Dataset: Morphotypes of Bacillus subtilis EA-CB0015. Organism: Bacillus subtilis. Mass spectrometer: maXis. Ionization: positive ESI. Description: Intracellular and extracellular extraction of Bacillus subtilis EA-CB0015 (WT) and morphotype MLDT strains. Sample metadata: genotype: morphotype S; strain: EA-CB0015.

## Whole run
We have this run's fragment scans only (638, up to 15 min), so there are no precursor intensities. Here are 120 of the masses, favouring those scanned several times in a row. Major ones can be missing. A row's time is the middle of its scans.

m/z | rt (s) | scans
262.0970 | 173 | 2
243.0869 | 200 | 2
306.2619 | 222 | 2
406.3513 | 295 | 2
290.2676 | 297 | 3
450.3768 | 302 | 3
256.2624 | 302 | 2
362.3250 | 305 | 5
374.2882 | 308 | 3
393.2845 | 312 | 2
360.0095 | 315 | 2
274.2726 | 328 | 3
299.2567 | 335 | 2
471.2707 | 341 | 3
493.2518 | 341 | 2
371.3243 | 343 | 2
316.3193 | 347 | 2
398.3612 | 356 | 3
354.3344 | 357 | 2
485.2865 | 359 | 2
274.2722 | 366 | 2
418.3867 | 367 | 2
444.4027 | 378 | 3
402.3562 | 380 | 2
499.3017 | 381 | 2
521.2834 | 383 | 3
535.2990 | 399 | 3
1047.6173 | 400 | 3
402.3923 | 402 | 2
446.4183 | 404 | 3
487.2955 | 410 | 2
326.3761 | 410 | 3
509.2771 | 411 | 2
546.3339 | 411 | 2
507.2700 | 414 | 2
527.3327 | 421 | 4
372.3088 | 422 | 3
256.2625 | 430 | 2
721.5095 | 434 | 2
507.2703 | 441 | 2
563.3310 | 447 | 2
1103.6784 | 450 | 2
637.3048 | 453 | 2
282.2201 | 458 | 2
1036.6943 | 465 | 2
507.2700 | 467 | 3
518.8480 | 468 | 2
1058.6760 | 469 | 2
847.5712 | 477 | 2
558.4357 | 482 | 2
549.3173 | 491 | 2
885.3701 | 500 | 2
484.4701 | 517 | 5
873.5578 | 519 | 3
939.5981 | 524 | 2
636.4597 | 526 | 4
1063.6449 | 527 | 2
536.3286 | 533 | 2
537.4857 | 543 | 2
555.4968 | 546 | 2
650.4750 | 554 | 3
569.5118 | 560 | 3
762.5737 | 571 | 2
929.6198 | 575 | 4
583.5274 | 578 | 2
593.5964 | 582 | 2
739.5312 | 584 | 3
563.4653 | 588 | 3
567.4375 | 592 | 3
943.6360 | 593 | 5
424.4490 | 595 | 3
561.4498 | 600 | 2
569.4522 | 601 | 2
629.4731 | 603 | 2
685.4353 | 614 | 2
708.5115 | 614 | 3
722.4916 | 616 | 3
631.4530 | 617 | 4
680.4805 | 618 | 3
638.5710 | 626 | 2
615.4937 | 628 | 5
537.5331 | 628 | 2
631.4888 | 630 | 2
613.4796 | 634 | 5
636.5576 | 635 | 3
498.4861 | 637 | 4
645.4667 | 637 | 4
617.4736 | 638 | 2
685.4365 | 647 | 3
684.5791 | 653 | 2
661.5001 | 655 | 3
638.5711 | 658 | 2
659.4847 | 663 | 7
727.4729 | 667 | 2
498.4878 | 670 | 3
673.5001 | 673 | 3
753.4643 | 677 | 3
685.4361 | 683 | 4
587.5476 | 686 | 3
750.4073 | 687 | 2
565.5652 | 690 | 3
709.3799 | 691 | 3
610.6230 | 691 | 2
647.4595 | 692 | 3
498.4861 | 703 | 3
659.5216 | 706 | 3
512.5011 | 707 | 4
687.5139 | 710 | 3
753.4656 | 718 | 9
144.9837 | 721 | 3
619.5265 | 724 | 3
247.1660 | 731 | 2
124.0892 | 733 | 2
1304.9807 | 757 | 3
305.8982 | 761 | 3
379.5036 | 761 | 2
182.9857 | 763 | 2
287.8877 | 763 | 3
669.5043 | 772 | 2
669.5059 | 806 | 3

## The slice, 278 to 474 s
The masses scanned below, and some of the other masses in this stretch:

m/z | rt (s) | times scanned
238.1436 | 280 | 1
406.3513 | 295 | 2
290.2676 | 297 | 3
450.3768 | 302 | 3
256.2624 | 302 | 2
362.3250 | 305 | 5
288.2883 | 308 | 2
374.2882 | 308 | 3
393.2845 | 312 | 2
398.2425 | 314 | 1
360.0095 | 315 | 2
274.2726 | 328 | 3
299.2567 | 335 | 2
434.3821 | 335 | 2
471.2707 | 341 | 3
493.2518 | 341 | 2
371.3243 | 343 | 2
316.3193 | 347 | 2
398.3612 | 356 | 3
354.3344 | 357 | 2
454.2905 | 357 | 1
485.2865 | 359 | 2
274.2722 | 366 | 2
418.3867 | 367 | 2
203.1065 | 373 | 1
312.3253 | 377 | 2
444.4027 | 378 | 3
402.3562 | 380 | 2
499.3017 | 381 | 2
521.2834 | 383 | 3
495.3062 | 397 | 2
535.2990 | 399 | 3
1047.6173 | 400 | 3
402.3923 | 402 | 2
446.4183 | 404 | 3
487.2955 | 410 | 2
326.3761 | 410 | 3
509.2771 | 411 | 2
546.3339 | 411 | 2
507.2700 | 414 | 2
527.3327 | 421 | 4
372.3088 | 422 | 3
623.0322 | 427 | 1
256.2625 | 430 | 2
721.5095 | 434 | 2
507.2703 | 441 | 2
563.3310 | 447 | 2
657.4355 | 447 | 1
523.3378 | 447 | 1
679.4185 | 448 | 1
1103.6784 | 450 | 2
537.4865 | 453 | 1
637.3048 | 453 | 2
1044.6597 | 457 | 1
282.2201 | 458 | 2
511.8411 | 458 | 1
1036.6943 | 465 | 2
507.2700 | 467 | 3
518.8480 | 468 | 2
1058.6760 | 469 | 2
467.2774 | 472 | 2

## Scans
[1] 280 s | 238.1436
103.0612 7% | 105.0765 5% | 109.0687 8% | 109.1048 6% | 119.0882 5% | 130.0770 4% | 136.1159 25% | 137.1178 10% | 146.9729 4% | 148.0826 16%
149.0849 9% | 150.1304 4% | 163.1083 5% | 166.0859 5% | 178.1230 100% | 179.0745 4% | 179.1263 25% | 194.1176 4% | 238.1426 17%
Likely formula C13H19NO3 ([M+H]+, ion C13H20NO3+). A better scan would help confirm this.
Fragment ions:
166.0859 C9H12NO2+
178.1230 C11H16NO+
194.1176 C11H16NO2+
238.1426 C13H20NO3+ (precursor)

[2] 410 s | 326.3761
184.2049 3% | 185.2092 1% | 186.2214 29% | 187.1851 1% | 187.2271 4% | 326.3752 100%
Tentative formulas, best first: C22H48N+, score 0.68. If C22H48N+: assigned product ions: 186.2214 C12H28N+, 184.2049 C12H26N+.

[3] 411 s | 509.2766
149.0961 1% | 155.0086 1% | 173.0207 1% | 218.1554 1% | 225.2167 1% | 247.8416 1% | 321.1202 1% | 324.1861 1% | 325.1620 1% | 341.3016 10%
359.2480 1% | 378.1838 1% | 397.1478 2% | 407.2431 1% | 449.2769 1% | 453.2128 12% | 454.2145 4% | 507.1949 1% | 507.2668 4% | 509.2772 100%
Composition C29H43NaO4P+; not identified further. This ion alone may not settle the call.

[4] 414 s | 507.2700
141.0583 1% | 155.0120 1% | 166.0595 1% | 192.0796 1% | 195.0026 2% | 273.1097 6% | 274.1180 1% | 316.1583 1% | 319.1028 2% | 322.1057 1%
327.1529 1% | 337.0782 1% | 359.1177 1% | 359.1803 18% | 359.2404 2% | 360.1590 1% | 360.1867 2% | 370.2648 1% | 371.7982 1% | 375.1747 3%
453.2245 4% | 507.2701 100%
[M+Na]+ of C29H40O6, probably CCCc1ccc(C2OC(C(O)CO)C3OC(c4ccc(CCC)cc4)OC(CCC)C3O2)cc1. This ion alone may not settle the call.
Fragment ions:
273.1097 C14H18NaO4+
507.2701 C29H40NaO6+ (precursor)

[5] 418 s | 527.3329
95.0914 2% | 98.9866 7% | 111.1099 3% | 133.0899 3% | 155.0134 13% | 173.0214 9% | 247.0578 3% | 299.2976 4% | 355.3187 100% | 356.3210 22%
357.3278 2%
Probably LPG 19:0, C25H51O9P, as [M+H]+.
Fragment ions:
173.0214 C3H10O6P+
299.2976 C19H39O2+
355.3187 C22H43O3+

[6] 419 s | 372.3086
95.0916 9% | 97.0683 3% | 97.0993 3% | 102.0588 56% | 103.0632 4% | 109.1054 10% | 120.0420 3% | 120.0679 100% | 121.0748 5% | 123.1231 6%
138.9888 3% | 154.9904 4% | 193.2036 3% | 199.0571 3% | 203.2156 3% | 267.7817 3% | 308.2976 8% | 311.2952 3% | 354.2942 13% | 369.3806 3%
Tentative composition C21H42NO4+. A better scan would help confirm this. Much of the strong signal is not assigned to this ion.

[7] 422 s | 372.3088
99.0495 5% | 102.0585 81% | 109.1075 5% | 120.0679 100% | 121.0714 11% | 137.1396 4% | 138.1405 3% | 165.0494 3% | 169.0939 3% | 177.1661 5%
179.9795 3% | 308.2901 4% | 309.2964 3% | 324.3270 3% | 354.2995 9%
Composition C21H42NO4+; not identified further. A better scan would help confirm this. Much of the strong signal is not assigned to this ion.

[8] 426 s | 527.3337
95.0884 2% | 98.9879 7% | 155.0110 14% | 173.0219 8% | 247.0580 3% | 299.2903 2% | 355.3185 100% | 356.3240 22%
Probably LPG 19:0, C25H51O9P, as [M+H]+.
Fragment ions:
155.0110 C3H8O5P+
173.0219 C3H10O6P+
355.3185 C22H43O3+

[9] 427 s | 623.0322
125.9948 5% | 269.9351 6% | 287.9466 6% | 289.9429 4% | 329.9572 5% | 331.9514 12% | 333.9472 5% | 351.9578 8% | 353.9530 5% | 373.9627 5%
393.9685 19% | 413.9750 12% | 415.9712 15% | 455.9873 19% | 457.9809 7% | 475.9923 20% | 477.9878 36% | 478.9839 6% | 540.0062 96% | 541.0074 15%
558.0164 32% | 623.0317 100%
Tentative formulas, best first: C21H19O22+, score 0.10.

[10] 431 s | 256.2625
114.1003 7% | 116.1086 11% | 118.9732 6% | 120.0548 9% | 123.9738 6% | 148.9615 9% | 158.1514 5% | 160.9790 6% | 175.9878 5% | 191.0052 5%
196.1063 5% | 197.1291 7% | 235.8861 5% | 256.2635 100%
Tentative composition C16H34NO+. A better scan would help confirm this.

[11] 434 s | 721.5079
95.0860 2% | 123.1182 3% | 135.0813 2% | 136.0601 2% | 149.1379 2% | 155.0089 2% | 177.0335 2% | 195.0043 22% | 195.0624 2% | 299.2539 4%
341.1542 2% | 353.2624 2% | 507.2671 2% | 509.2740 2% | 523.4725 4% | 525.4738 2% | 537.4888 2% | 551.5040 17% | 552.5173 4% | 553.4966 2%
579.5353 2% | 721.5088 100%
By mass alone: 123.1182 C9H15+, 95.0860 C7H11+.

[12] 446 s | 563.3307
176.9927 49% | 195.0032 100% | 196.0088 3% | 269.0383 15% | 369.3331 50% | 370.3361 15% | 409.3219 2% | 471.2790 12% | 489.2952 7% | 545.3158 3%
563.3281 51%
Tentatively the lipid LPG 20:0 (C26H53O9P, [M+Na]+).
Fragment ions:
176.9927 C3H7NaO5P+
195.0032 C3H9NaO6P+
563.3281 C26H53NaO9P+ (precursor)

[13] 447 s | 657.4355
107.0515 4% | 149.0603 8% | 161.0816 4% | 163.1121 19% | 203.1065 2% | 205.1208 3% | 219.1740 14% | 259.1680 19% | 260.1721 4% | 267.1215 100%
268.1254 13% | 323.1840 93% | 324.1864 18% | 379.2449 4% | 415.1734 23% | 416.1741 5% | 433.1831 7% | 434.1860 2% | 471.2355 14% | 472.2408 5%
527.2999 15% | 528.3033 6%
Tentatively CC(C)(C)c1cc(CCC(=O)OCC(CO)(CO)COC(=O)CCc2cc(C(C)(C)C)c(O)c(C(C)(C)C)c2)cc(C(C)(C)C)c1O (C39H60O8, [M+H]+). Class: Benzene and substituted derivatives.
Fragment ions:
149.0603 C9H9O2+
163.1121 C11H15O+
219.1740 C15H23O+
259.1680 C17H23O2+
267.1215 C14H19O5+
323.1840 C18H27O5+
415.1734 C23H27O7+
433.1831 C23H29O8+
471.2355 C27H35O7+
527.2999 C31H43O7+
Chance of each structure for C39H60O8 [M+H]+:
65% CC(C)(C)c1cc(CCC(=O)OCC(CO)(CO)COC(=O)CCc2cc(C(C)(C)C)c(O)c(C(C)(C)C)c2)cc(C(C)(C)C)c1O
7% CC(C)(C)c1cc(CCC(=O)OCC(C)(COC(=O)CCc2cc(C(C)(C)C)c(O)c(C(C)(C)C)c2)C(O)O)cc(C(C)(C)C)c1O
28% other

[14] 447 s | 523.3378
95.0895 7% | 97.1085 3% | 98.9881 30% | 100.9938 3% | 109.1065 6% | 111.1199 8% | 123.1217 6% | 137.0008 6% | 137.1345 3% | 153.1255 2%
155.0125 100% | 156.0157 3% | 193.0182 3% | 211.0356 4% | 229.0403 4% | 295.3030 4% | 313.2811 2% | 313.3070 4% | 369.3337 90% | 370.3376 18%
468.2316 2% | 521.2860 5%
Tentative composition C26H52O8P+. This ion alone may not settle the call.

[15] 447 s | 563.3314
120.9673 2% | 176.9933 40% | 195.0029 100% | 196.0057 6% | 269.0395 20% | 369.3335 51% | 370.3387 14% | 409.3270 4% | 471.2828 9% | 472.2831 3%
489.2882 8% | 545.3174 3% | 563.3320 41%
Tentatively the lipid LPG 20:0 (C26H53O9P, [M+Na]+).
Fragment ions:
176.9933 C3H7NaO5P+
195.0029 C3H9NaO6P+
471.2828 C23H45NaO6P+
563.3320 C26H53NaO9P+ (precursor)

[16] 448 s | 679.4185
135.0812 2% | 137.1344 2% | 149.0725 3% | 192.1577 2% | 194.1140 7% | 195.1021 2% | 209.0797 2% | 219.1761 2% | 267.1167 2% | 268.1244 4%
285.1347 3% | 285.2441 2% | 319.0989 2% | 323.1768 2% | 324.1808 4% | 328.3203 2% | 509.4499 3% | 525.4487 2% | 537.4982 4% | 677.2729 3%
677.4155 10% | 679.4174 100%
Comes out with scan 13, and the two masses fit one molecule, C39H60O8, as [M+H]+ there and [M+Na]+ here. That would make the ion C39H60NaO8+.

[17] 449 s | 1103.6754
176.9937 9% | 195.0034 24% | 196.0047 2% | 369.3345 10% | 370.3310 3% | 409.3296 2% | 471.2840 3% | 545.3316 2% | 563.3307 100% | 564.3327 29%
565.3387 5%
Elutes with scan 12, and the two masses fit one molecule, C26H53O9P, as [M+Na]+ there and [2M+Na]+ here. So this ion is probably C52H106NaO18P2+.

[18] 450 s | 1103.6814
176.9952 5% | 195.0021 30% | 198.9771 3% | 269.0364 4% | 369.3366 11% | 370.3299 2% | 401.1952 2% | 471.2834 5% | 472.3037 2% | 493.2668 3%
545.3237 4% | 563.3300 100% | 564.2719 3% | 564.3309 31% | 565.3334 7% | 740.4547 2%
Appears at about the same time as scan 12, and the two masses fit one molecule, C26H53O9P, as [M+Na]+ there and [2M+Na]+ here. The ion is then C52H106NaO18P2+.

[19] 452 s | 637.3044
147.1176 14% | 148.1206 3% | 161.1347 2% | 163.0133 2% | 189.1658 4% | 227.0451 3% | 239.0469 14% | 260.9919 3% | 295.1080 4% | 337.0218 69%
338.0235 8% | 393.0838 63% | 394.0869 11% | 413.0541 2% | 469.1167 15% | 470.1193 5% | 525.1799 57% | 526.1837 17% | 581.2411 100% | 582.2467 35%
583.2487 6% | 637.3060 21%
Tentative composition C33H51O8P2+.
Fragment ions:
147.1176 C11H15+
393.0838 C15H23O8P2+
469.1167 C21H27O8P2+
525.1799 C25H35O8P2+
581.2411 C29H43O8P2+
637.3060 C33H51O8P2+ (precursor)
Chance of each structure for C33H50O8P2 [M+H]+:
47% CC(C)(C)c1ccc(OP2(=O)OCC3(CO2)COP(=O)(Oc2ccc(C(C)(C)C)cc2C(C)(C)C)OC3)c(C(C)(C)C)c1
53% other

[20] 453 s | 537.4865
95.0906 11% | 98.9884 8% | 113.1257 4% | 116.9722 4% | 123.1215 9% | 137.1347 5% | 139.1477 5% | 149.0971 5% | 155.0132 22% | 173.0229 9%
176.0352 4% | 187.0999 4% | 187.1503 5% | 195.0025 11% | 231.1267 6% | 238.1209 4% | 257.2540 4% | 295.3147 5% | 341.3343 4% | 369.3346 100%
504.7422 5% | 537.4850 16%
Tentative formulas, best first: C34H65O4+, score 0.52. The first would be C34H64O4 as [M+H]+. If C34H65O4+: peaks explained: 369.3346 C23H45O3+, 187.1503 C14H19+, 149.0971 C10H13O+, 139.1477 C10H19+.

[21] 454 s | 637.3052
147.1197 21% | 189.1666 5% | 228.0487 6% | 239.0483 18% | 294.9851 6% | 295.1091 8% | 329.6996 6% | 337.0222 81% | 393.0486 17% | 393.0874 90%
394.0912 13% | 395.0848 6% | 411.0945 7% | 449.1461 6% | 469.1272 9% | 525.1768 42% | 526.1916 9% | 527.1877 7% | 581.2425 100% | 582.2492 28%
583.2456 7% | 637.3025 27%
Tentative composition C33H51O8P2+.
Fragment ions:
393.0874 C15H23O8P2+
395.0848 C18H21O6P2+
449.1461 C19H31O8P2+
581.2425 C29H43O8P2+
637.3025 C33H51O8P2+ (precursor)
Chance of each structure for C33H50O8P2 [M+H]+:
47% CC(C)(C)c1ccc(OP2(=O)OCC3(CO2)COP(=O)(Oc2ccc(C(C)(C)C)cc2C(C)(C)C)OC3)c(C(C)(C)C)c1
53% other

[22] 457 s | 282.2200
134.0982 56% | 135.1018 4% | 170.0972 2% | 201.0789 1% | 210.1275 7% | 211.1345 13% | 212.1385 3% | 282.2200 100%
Tentatively N-phenyl-4-(2,4,4-trimethylpentan-2-yl)aniline, CC(C)(C)CC(C)(C)c1ccc(Nc2ccccc2)cc1 (C20H27N, [M+H]+).
Fragment ions:
134.0982 C9H12N+
210.1275 C15H16N+
282.2200 C20H28N+ (precursor)
Chance of each structure for C20H27N [M+H]+:
58% N-phenyl-4-(2,4,4-trimethylpentan-2-yl)aniline, CC(C)(C)CC(C)(C)c1ccc(Nc2ccccc2)cc1
10% DBDPA, CC(C)(C)c1ccc(Nc2ccc(C(C)(C)C)cc2)cc1
6% 4-(2-methylheptan-2-yl)-N-phenylaniline, CCCCCC(C)(C)c1ccc(Nc2ccccc2)cc1
26% other

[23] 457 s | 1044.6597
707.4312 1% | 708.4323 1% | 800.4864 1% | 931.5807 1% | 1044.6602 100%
[M+Na]+ of C52H91N7O13; probably Surfactin B, CC(C)CCCCCCCCC1CC(=O)NC(CCC(=O)O)C(=O)NC(CC(C)C)C(=O)NC(CC(C)C)C(=O)NC(C(C)C)C(=O)NC(CC(=O)O)C(=O)NC(CC(C)C)C(=O)NC(CC(C)C)C(=O)O1 or a near isomer. A better scan would help confirm this.
Chance of each structure for C52H91N7O13 [M+Na]+:
42% Surfactin B, CC(C)CCCCCCCCC1CC(=O)NC(CCC(=O)O)C(=O)NC(CC(C)C)C(=O)NC(CC(C)C)C(=O)NC(C(C)C)C(=O)NC(CC(=O)O)C(=O)NC(CC(C)C)C(=O)NC(CC(C)C)C(=O)O1
4% Surfactin, CCCCCCCCCCCC1CC(=O)NC(CCC(=O)O)C(=O)NC(CC(C)C)C(=O)NC(CC(C)C)C(=O)NC(C(C)C)C(=O)NC(CC(=O)O)C(=O)NC(CC(C)C)C(=O)NC(CC(C)C)C(=O)O1
54% other

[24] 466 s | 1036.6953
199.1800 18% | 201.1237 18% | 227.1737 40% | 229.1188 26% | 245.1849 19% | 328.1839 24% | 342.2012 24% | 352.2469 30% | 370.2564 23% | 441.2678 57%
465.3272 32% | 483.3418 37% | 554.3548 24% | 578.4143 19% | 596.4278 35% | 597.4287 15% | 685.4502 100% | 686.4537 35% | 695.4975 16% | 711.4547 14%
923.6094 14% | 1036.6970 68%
Likely formula C53H93N7O13 ([M+H]+, ion C53H94N7O13+).
Fragment ions:
199.1800 C11H23N2O+
201.1237 C9H17N2O3+
1036.6970 C53H94N7O13+ (precursor)
Chance of each structure for C53H93N7O13 [M+H]+:
11% Surfactin C, CC(C)CCCCCCCCCC1CC(O)=NC(CCC(=O)O)C(O)=NC(CC(C)C)C(O)=NC(CC(C)C)C(O)=NC(C(C)C)C(O)=NC(CC(=O)O)C(O)=NC(CC(C)C)C(O)=NC(CC(C)C)C(=O)O1
11% CCCCCCCCCCCCC1CC(=O)NC(CCC(=O)O)C(=O)NC(CC(C)C)C(=O)NC(CC(C)C)C(=O)NC(C(C)C)C(=O)NC(CC(=O)O)C(=O)NC(CC(C)C)C(=O)NC(CC(C)C)C(=O)O1
6% CCC(C)CCCCCCCCC1CC(O)=NC(CCC(=O)O)C(O)=NC(CC(C)C)C(O)=NC(CC(C)C)C(O)=NC(C(C)C)C(O)=NC(CC(=O)O)C(O)=NC(CC(C)C)C(O)=NC(CC(C)C)C(=O)O1
4% CC(C)CCCCCCCCCCC1OC(=O)C(CC(C)C)NC(=O)C(CC(C)C)NC(=O)C(CC(=O)O)NC(=O)C(C(C)C)NC(=O)C(CC(C)C)NC(=O)C(CC(C)C)NC(=O)C(CCC(=O)O)NC1=O
68% other

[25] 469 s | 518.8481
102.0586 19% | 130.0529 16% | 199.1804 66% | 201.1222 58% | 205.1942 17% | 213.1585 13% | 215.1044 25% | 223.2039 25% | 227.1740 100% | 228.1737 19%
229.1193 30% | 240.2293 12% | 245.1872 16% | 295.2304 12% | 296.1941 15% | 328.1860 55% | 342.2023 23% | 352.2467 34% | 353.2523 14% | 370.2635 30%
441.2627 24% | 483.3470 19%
No annotation.

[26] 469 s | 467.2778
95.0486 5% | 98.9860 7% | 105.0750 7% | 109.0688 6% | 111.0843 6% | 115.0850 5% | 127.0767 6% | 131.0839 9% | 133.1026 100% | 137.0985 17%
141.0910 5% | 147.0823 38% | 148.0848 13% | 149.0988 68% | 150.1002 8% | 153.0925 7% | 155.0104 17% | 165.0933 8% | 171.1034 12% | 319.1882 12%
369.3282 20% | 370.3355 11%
Tentative composition C29H39O5+.

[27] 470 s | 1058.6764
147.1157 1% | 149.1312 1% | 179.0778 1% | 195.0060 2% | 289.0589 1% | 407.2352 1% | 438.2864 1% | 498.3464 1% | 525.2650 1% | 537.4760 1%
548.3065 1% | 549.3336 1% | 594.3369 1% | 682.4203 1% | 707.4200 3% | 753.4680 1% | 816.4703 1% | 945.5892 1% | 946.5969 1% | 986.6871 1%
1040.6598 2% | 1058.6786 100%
Comes out with scan 24, and the two masses fit one molecule, C53H93N7O13, as [M+H]+ there and [M+Na]+ here. [M+Na]+ of C53H93N7O13; a weak lead is Surfactin C, CC(C)CCCCCCCCCC1CC(O)=NC(CCC(=O)O)C(O)=NC(CC(C)C)C(O)=NC(CC(C)C)C(O)=NC(C(C)C)C(O)=NC(CC(=O)O)C(O)=NC(CC(C)C)C(O)=NC(CC(C)C)C(=O)O1 or something close to it. Class: Peptidomimetics.
Fragment ions:
179.0778 C4H11N4O4+
1040.6598 C53H91N7NaO12+
1058.6786 C53H93N7NaO13+ (precursor)

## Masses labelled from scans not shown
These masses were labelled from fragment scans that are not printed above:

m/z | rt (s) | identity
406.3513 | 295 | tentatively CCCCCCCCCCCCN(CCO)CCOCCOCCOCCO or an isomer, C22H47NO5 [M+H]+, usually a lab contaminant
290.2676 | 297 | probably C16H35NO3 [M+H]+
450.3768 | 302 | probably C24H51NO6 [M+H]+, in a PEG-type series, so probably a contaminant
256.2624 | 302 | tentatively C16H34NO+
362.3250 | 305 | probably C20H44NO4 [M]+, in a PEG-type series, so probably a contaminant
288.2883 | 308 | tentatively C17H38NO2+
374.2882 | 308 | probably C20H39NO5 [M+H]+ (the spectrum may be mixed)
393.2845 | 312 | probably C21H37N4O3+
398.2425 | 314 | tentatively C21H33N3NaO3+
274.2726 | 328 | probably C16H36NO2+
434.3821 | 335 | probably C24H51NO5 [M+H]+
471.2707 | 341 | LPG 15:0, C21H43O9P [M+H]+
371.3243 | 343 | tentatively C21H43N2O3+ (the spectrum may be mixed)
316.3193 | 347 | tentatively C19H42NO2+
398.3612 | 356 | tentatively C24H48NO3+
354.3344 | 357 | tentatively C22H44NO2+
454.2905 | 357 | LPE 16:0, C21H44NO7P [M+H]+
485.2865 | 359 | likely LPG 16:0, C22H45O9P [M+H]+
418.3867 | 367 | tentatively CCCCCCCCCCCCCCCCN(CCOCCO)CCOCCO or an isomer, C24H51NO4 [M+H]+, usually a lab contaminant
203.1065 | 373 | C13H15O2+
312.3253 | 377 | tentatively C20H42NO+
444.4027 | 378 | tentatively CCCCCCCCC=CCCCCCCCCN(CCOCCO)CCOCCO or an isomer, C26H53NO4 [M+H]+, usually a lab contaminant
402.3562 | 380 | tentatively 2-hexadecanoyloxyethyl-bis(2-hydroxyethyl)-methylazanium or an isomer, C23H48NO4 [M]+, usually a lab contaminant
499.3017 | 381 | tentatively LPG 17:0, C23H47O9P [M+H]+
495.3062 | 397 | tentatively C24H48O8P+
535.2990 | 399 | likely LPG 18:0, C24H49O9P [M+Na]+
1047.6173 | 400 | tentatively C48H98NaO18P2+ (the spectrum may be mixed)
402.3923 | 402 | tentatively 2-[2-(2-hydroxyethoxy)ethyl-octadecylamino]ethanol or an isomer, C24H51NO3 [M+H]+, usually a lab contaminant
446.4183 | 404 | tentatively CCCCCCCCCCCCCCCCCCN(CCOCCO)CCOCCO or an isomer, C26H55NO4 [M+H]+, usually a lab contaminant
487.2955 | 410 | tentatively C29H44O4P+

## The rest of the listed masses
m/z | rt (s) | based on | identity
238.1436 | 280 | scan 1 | probably C13H19NO3 [M+H]+
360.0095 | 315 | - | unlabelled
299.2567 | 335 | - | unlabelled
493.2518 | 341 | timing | probably [M+Na]+ of the molecule that gives 471.2707 (LPG 15:0)
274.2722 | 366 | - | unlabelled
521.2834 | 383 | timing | probably [M+Na]+ of the molecule that gives 499.3017 (tentatively LPG 17:0)
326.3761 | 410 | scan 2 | unlabelled
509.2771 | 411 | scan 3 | probably C29H43NaO4P+
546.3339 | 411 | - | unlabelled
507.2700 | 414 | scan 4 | likely CCCc1ccc(C2OC(C(O)CO)C3OC(c4ccc(CCC)cc4)OC(CCC)C3O2)cc1, C29H40O6 [M+Na]+
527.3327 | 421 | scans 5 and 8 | likely LPG 19:0, C25H51O9P [M+H]+
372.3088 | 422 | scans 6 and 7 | tentatively C21H42NO4+ (the spectrum may be mixed)
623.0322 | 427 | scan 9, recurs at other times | unlabelled (perhaps background, or a peak's tail)
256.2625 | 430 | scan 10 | tentatively C16H34NO+
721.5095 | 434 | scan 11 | unlabelled
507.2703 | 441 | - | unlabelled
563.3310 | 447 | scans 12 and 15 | tentatively LPG 20:0, C26H53O9P [M+Na]+
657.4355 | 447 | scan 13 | tentatively CC(C)(C)c1cc(CCC(=O)OCC(CO)(CO)COC(=O)CCc2cc(C(C)(C)C)c(O)c(C(C)(C)C)c2)cc(C(C)(C)C)c1O, C39H60O8 [M+H]+, usually a lab contaminant
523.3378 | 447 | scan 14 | tentatively C26H52O8P+
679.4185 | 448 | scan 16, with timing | probably [M+Na]+ of the molecule that gives 657.4355 (C39H60O8), usually a lab contaminant
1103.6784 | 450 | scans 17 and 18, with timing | probably [2M+Na]+ of the molecule that gives 563.3310 (tentatively LPG 20:0)
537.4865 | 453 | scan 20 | unlabelled
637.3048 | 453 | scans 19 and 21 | tentatively C33H51O8P2+
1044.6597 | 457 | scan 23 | likely Surfactin B or an isomer, C52H91N7O13 [M+Na]+
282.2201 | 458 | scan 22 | tentatively N-phenyl-4-(2,4,4-trimethylpentan-2-yl)aniline, C20H27N [M+H]+, usually a lab contaminant
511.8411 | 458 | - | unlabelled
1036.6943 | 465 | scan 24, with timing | probably [M+H]+ of the molecule that gives 1058.6760 (tentatively Surfactin C or an isomer)
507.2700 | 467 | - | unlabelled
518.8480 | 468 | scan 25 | unlabelled
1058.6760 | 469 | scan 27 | tentatively Surfactin C or an isomer, C53H93N7O13 [M+Na]+
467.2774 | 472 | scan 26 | tentatively C29H39O5+

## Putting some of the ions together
- At 341 s, 2 masses probably come from one molecule, LPG 15:0 (C21H43O9P): 471.2707 [M+H]+ and 493.2518 [M+Na]+.
- At 381 s, 2 masses probably come from one molecule, tentatively LPG 17:0 (C23H47O9P): 499.3017 [M+H]+ and 521.2834 [M+Na]+.
- At 447 s, 2 masses probably come from one molecule, tentatively LPG 20:0 (C26H53O9P): 563.3310 [M+Na]+ and 1103.6784 [2M+Na]+.
- At 447 s, 2 masses probably come from one molecule, tentatively CC(C)(C)c1cc(CCC(=O)OCC(CO)(CO)COC(=O)CCc2cc(C(C)(C)C)c(O)c(C(C)(C)C)c2)cc(C(C)(C)C)c1O (C39H60O8), usually a lab contaminant: 657.4355 [M+H]+ and 679.4185 [M+Na]+.
- At 469 s, 2 masses probably come from one molecule, tentatively Surfactin C or an isomer (C53H93N7O13): 1058.6760 [M+Na]+ and 1036.6943 [M+H]+.